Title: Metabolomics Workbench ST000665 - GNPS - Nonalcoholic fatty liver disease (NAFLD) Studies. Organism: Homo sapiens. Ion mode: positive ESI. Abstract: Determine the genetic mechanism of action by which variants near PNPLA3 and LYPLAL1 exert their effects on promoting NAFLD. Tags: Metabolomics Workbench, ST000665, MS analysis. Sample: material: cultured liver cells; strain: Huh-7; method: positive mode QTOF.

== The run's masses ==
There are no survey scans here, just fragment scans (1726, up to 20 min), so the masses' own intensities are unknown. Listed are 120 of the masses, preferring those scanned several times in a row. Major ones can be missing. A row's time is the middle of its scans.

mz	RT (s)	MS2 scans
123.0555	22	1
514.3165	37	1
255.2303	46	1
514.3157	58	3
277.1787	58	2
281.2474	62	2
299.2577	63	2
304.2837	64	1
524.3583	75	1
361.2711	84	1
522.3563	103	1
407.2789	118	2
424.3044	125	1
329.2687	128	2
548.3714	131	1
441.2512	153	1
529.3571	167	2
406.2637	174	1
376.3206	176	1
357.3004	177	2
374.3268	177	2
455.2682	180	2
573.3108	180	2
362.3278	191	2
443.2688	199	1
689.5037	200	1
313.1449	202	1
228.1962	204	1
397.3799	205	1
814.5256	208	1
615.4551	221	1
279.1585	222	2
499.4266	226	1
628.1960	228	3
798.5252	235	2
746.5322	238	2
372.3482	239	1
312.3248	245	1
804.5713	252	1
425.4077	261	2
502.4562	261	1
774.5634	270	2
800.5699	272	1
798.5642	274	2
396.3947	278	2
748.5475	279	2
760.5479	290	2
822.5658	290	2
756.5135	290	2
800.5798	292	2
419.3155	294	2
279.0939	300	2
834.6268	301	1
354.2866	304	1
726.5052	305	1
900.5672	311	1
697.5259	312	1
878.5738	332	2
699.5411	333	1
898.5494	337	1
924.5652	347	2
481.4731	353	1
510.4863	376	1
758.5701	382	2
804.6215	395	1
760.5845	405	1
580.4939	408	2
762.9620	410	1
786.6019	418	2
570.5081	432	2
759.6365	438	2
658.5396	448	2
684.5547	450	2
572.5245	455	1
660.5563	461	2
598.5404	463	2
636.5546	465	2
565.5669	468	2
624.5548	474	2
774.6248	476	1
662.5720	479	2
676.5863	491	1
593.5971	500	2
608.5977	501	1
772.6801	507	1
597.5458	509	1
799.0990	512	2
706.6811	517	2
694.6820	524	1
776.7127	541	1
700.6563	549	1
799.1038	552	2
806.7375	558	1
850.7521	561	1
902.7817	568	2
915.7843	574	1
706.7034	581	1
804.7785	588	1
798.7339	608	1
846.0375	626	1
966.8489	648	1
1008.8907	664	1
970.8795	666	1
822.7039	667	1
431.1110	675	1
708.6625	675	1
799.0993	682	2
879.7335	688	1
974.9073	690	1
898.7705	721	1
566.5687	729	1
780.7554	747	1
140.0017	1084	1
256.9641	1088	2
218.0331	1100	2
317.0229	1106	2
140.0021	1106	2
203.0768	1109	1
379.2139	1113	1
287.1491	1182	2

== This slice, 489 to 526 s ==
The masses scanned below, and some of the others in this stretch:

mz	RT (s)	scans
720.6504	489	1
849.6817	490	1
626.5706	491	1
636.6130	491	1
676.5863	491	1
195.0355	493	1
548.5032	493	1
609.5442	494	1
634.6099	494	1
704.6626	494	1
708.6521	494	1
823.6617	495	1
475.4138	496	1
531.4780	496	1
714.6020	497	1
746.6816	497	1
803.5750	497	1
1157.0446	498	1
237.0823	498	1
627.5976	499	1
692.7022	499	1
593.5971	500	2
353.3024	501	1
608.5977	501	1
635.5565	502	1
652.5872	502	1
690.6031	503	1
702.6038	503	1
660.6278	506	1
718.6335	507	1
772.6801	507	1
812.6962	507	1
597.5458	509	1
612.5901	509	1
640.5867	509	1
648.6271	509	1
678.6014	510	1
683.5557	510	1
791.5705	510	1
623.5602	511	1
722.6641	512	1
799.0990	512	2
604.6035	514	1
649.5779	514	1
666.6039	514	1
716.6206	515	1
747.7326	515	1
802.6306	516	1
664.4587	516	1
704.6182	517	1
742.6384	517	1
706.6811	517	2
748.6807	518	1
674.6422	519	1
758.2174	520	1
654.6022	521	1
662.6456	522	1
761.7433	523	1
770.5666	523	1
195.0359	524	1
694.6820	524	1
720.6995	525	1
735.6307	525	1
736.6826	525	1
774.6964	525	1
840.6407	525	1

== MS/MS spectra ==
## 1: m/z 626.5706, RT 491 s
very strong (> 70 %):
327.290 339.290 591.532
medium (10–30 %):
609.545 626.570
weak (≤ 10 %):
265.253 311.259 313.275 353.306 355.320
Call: The fragments point to diacylglycerol: DG 17:0_18:1, C38H72O5, [M+NH4]+. Double-bond positions are not determined.
Fragment ions:
626.570 C38H76NO5+ (precursor)
609.545 C38H73O5+ loss of NH3
591.532 C38H71O4+ loss of H2O + NH3
339.290 C21H39O3+
327.290 C20H39O3+

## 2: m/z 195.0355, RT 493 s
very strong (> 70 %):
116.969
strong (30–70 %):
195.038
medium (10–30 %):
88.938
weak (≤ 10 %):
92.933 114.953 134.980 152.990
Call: Likely inorganic or metal-containing ion.

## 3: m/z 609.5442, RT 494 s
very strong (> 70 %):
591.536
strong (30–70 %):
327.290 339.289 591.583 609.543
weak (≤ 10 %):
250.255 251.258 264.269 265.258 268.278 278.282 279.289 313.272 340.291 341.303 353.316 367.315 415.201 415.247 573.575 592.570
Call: Elutes with scan 1, and the two masses fit one molecule, C38H72O5, as [M+NH4]+ there and [M+H]+ here. The ion is then C38H73O5+.
Fragment ions:
609.543 C38H73O5+ (precursor)
591.536 C38H71O4+ loss of H2O
339.289 C21H39O3+
327.290 C20H39O3+

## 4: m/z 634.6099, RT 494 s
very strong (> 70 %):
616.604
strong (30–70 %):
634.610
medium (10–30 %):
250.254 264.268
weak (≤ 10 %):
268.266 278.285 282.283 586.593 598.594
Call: C41H80NO3+; most likely C41H79NO3 as [M+H]+. No structure assigned.
Fragment ions:
634.610 C41H80NO3+ (precursor)
616.604 C41H78NO2+ loss of H2O
598.594 C41H76NO+ loss of 2 H2O
278.285 C19H36N+
264.268 C18H34N+
250.254 C17H32N+

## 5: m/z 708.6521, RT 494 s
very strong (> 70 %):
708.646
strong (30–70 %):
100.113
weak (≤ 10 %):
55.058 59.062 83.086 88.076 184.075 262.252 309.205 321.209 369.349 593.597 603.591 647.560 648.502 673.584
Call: Small ions: 100.113 C6H14N+, 88.076 C4H10NO+, 83.086 C6H11+. No confident formula. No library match.

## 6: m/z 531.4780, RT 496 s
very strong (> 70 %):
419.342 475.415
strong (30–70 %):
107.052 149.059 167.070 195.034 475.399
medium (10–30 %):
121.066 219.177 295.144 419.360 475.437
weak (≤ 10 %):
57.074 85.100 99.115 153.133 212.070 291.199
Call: Tentative composition C35H63O3+. A better scan would help confirm this.

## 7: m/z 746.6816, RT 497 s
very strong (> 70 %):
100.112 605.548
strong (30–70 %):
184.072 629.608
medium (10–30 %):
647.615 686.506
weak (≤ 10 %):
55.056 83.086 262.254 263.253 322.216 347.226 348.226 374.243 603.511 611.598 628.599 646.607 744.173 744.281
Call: Small ions: 100.112 C6H14N+, 83.086 C6H11+. No confident formula. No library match.

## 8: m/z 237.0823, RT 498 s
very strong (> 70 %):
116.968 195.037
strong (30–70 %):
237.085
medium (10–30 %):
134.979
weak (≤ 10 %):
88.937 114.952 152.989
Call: Likely inorganic or metal-containing ion.

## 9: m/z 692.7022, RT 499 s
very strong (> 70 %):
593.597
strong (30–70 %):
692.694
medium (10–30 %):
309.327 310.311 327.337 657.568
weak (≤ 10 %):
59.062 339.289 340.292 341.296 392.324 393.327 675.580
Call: Formula candidates: C44H90N3O2+, score 0.11. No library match.

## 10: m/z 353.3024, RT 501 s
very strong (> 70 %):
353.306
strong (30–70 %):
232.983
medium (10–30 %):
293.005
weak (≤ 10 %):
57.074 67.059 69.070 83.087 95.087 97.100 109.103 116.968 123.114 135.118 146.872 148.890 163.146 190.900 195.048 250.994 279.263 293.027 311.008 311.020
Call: Small ions: 135.118 C10H15+, 83.087 C6H11+, 69.070 C5H9+. No confident formula. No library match.

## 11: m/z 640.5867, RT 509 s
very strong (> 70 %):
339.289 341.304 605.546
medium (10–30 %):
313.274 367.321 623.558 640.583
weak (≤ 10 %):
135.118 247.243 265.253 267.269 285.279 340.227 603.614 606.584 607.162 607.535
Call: Level 3: DG 36:1 | C39H74O5 | [M+NH4]+.
Fragment ions:
640.583 C39H78NO5+ (precursor)
623.558 C39H75O5+ loss of NH3
367.321 C23H43O3+
341.304 C21H41O3+
339.289 C21H39O3+
313.274 C19H37O3+
265.253 C18H33O+

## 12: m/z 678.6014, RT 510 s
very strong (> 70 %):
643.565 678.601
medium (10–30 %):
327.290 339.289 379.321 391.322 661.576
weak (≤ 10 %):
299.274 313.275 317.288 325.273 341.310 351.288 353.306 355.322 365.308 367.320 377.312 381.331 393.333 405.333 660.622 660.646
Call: DG 39:3, C42H76O5, [M+NH4]+; diacylglycerol by its class-specific fragments.
Fragment ions:
678.601 C42H80NO5+ (precursor)
661.576 C42H77O5+ loss of NH3
643.565 C42H75O4+ loss of H2O + NH3
391.322 C25H43O3+
379.321 C24H43O3+
353.306 C22H41O3+
339.289 C21H39O3+
327.290 C20H39O3+
325.273 C20H37O3+
313.275 C19H37O3+
299.274 C22H35+

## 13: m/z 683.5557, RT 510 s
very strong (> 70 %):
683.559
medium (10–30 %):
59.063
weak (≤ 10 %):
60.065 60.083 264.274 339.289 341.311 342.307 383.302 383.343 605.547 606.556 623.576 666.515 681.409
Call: Appears at about the same time as scan 12, and the two masses fit one molecule, C42H76O5, as [M+NH4]+ there and [M+Na]+ here. So this ion is probably C42H76NaO5+.

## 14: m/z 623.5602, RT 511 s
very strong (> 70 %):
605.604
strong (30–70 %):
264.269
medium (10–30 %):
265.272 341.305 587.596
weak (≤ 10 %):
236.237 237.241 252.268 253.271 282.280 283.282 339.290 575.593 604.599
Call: Comes out with scan 11, and together they fit one molecule, C39H74O5, as [M+NH4]+ there and [M+H]+ here. That would make the ion C39H75O5+.

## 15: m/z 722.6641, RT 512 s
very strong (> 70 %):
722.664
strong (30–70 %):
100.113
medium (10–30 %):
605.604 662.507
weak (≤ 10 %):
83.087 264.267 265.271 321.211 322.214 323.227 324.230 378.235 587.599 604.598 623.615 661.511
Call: Formula candidates: C45H88NO5+, score 0.76. If C45H88NO5+: fragments: 623.615 C44H79O+, 605.604 C44H77+, 83.087 C6H11+. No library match.

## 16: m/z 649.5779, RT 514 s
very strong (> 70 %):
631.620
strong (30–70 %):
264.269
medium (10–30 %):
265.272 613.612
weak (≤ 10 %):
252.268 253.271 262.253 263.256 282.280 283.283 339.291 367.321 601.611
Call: Tentative composition C41H77O5+. This ion alone may not settle the call. Much of the strong signal is not assigned to this ion.

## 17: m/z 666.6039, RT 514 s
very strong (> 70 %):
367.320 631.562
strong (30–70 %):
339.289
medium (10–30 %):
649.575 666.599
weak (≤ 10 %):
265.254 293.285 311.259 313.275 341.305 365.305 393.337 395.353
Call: Lipid: DG 18:1_20:1 (C41H76O5, [M+NH4]+).
Fragment ions:
666.599 C41H80NO5+ (precursor)
649.575 C41H77O5+ loss of NH3
393.337 C25H45O3+
367.320 C23H43O3+
339.289 C21H39O3+
313.275 C19H37O3+

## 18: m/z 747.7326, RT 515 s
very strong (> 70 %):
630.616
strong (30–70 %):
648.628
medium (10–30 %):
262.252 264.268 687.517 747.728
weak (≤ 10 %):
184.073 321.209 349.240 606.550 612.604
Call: Tentatively the lipid Cer 48:3;O2 (C48H91NO3, [M+NH4]+).
Fragment ions:
747.728 C48H95N2O3+ (precursor)
648.628 C42H82NO3+ loss of C6H13N
630.616 C42H80NO2+ loss of C6H15NO
264.268 C18H34N+
262.252 C18H32N+

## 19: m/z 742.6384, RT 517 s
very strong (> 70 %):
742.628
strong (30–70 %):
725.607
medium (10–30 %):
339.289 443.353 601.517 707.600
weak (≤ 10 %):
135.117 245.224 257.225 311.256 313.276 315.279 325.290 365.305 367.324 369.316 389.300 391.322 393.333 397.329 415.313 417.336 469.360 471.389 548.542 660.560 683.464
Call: Tentative composition C47H84NO5+.
Fragment ions:
742.628 C47H84NO5+ (precursor)
725.607 C47H81O5+ loss of NH3
707.600 C47H79O4+ loss of H2O + NH3
660.560 C41H74NO5+ loss of C6H10
601.517 C39H69O4+ loss of C8H15NO
548.542 C36H70NO2+ loss of C11H14O3
443.353 C29H47O3+
417.336 C27H45O3+
391.322 C25H43O3+
369.316 C26H41O+
365.305 C23H41O3+
339.289 C21H39O3+
313.276 C19H37O3+

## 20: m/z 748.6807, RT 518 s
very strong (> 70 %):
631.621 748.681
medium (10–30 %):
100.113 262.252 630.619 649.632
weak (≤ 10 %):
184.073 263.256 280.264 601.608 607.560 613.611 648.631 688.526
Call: Tentative composition C47H90NO5+.
Fragment ions:
748.681 C47H90NO5+ (precursor)
649.632 C46H81O+
648.631 C42H82NO3+ loss of C5H8O2
631.621 C46H79+
630.619 C42H80NO2+ loss of C5H10O3
613.611 C39H81O4+ loss of C8H9NO
262.252 C18H32N+
100.113 C6H14N+

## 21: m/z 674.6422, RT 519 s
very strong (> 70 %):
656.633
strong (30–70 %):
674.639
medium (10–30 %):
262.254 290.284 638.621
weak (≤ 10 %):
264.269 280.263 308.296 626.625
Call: Tentatively the lipid Cer 44:3;O2 (C44H83NO3, [M+H]+).
Fragment ions:
674.639 C44H84NO3+ (precursor)
656.633 C44H82NO2+ loss of H2O
638.621 C44H80NO+ loss of 2 H2O
290.284 C20H36N+
262.254 C18H32N+

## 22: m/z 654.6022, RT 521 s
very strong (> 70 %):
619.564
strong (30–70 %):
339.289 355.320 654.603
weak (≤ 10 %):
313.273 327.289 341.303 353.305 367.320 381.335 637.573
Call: [M+NH4]+ of DG 18:1_19:0, C40H76O5 (rule-based lipid annotation).
Fragment ions:
654.603 C40H80NO5+ (precursor)
619.564 C40H75O4+ loss of H2O + NH3
381.335 C24H45O3+
367.320 C23H43O3+
355.320 C22H43O3+
353.305 C22H41O3+
339.289 C21H39O3+
327.289 C20H39O3+
313.273 C19H37O3+

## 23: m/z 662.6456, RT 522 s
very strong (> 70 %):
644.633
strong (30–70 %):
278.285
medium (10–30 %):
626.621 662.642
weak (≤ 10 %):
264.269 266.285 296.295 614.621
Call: Tentatively the lipid Cer 43:2;O2 (C43H83NO3, [M+H]+).
Fragment ions:
662.642 C43H84NO3+ (precursor)
644.633 C43H82NO2+ loss of H2O
626.621 C43H80NO+ loss of 2 H2O
296.295 C19H38NO+
278.285 C19H36N+
264.269 C18H34N+

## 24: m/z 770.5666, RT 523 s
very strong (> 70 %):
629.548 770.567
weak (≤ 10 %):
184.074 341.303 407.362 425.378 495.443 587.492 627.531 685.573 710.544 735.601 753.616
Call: Fragments are those of a phosphatidylethanolamine. Mass fits PE 38:3, C43H80NO8P, as [M+H]+. Only the total of carbons and double bonds is known.
Fragment ions:
770.567 C43H81NO8P+ (precursor)
629.548 C41H73O4+ loss of C2H8NO4P
495.443 C31H59O4+

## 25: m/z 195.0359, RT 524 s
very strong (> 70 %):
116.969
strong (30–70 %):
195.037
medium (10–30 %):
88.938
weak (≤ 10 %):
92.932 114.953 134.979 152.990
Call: Likely inorganic or metal-containing ion.

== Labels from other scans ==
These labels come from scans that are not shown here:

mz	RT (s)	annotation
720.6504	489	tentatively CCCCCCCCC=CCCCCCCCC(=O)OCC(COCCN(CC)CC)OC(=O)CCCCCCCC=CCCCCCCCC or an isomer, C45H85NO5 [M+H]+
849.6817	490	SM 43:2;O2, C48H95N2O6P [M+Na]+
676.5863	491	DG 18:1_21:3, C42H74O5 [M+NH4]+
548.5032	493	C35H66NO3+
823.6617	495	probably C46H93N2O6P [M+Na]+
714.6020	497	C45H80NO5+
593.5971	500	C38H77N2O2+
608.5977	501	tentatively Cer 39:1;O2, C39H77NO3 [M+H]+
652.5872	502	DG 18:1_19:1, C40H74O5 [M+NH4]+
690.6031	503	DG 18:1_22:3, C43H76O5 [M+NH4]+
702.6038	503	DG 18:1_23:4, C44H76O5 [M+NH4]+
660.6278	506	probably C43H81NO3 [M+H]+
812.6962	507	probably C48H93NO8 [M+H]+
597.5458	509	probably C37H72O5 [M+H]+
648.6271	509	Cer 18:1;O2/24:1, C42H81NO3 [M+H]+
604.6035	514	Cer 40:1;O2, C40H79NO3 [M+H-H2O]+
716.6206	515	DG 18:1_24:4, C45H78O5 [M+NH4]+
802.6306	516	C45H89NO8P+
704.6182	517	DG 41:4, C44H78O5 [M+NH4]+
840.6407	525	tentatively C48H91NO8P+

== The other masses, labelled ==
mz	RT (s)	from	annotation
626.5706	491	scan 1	DG 17:0_18:1, C38H72O5 [M+NH4]+
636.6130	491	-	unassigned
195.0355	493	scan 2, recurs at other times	probably an inorganic or metal-containing ion (perhaps background, or a peak's tail)
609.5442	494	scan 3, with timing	probably [M+H]+ of the molecule that gives 626.5706 (DG 17:0_18:1)
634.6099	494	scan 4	probably C41H79NO3 [M+H]+
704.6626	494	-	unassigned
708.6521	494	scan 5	unassigned
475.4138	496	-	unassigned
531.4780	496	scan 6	tentatively C35H63O3+
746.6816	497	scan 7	unassigned
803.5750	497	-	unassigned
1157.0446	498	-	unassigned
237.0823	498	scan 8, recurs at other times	probably an inorganic or metal-containing ion (perhaps background, or a peak's tail)
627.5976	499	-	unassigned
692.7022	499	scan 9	unassigned
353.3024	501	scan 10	unassigned
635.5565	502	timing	probably [M+H]+ of the molecule that gives 652.5872 (DG 18:1_19:1)
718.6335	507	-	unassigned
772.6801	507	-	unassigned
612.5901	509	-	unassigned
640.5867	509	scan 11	DG 36:1, C39H74O5 [M+NH4]+
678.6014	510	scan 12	DG 39:3, C42H76O5 [M+NH4]+
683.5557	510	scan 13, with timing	probably [M+Na]+ of the molecule that gives 678.6014 (DG 39:3)
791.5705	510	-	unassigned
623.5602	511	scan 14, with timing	probably [M+H]+ of the molecule that gives 640.5867 (DG 36:1)
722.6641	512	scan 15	unassigned
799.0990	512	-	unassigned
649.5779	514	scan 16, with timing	probably [M+H]+ of the molecule that gives 666.6039 (DG 18:1_20:1)
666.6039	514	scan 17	DG 18:1_20:1, C41H76O5 [M+NH4]+
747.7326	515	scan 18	tentatively Cer 48:3;O2, C48H91NO3 [M+NH4]+
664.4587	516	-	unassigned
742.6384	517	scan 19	tentatively C47H84NO5+
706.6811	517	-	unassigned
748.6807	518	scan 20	tentatively C47H90NO5+
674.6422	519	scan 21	tentatively Cer 44:3;O2, C44H83NO3 [M+H]+
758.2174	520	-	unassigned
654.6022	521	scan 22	DG 18:1_19:0, C40H76O5 [M+NH4]+
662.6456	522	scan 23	tentatively Cer 43:2;O2, C43H83NO3 [M+H]+
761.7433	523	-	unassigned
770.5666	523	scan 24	PE 38:3, C43H80NO8P [M+H]+
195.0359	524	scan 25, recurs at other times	probably an inorganic or metal-containing ion (perhaps background, or a peak's tail)
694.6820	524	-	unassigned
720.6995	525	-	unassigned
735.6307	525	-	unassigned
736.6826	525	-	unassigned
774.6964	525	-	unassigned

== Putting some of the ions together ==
- At 491 s, 2 masses probably come from one molecule, DG 17:0_18:1 (C38H72O5): 626.5706 [M+NH4]+ and 609.5442 [M+H]+.
- At 502 s, 2 masses probably come from one molecule, DG 18:1_19:1 (C40H74O5): 652.5872 [M+NH4]+ and 635.5565 [M+H]+.
- At 509 s, 2 masses probably come from one molecule, DG 36:1 (C39H74O5): 640.5867 [M+NH4]+ and 623.5602 [M+H]+.
- At 510 s, 2 masses probably come from one molecule, DG 39:3 (C42H76O5): 678.6014 [M+NH4]+ and 683.5557 [M+Na]+.
- At 514 s, 2 masses probably come from one molecule, DG 18:1_20:1 (C41H76O5): 666.6039 [M+NH4]+ and 649.5779 [M+H]+.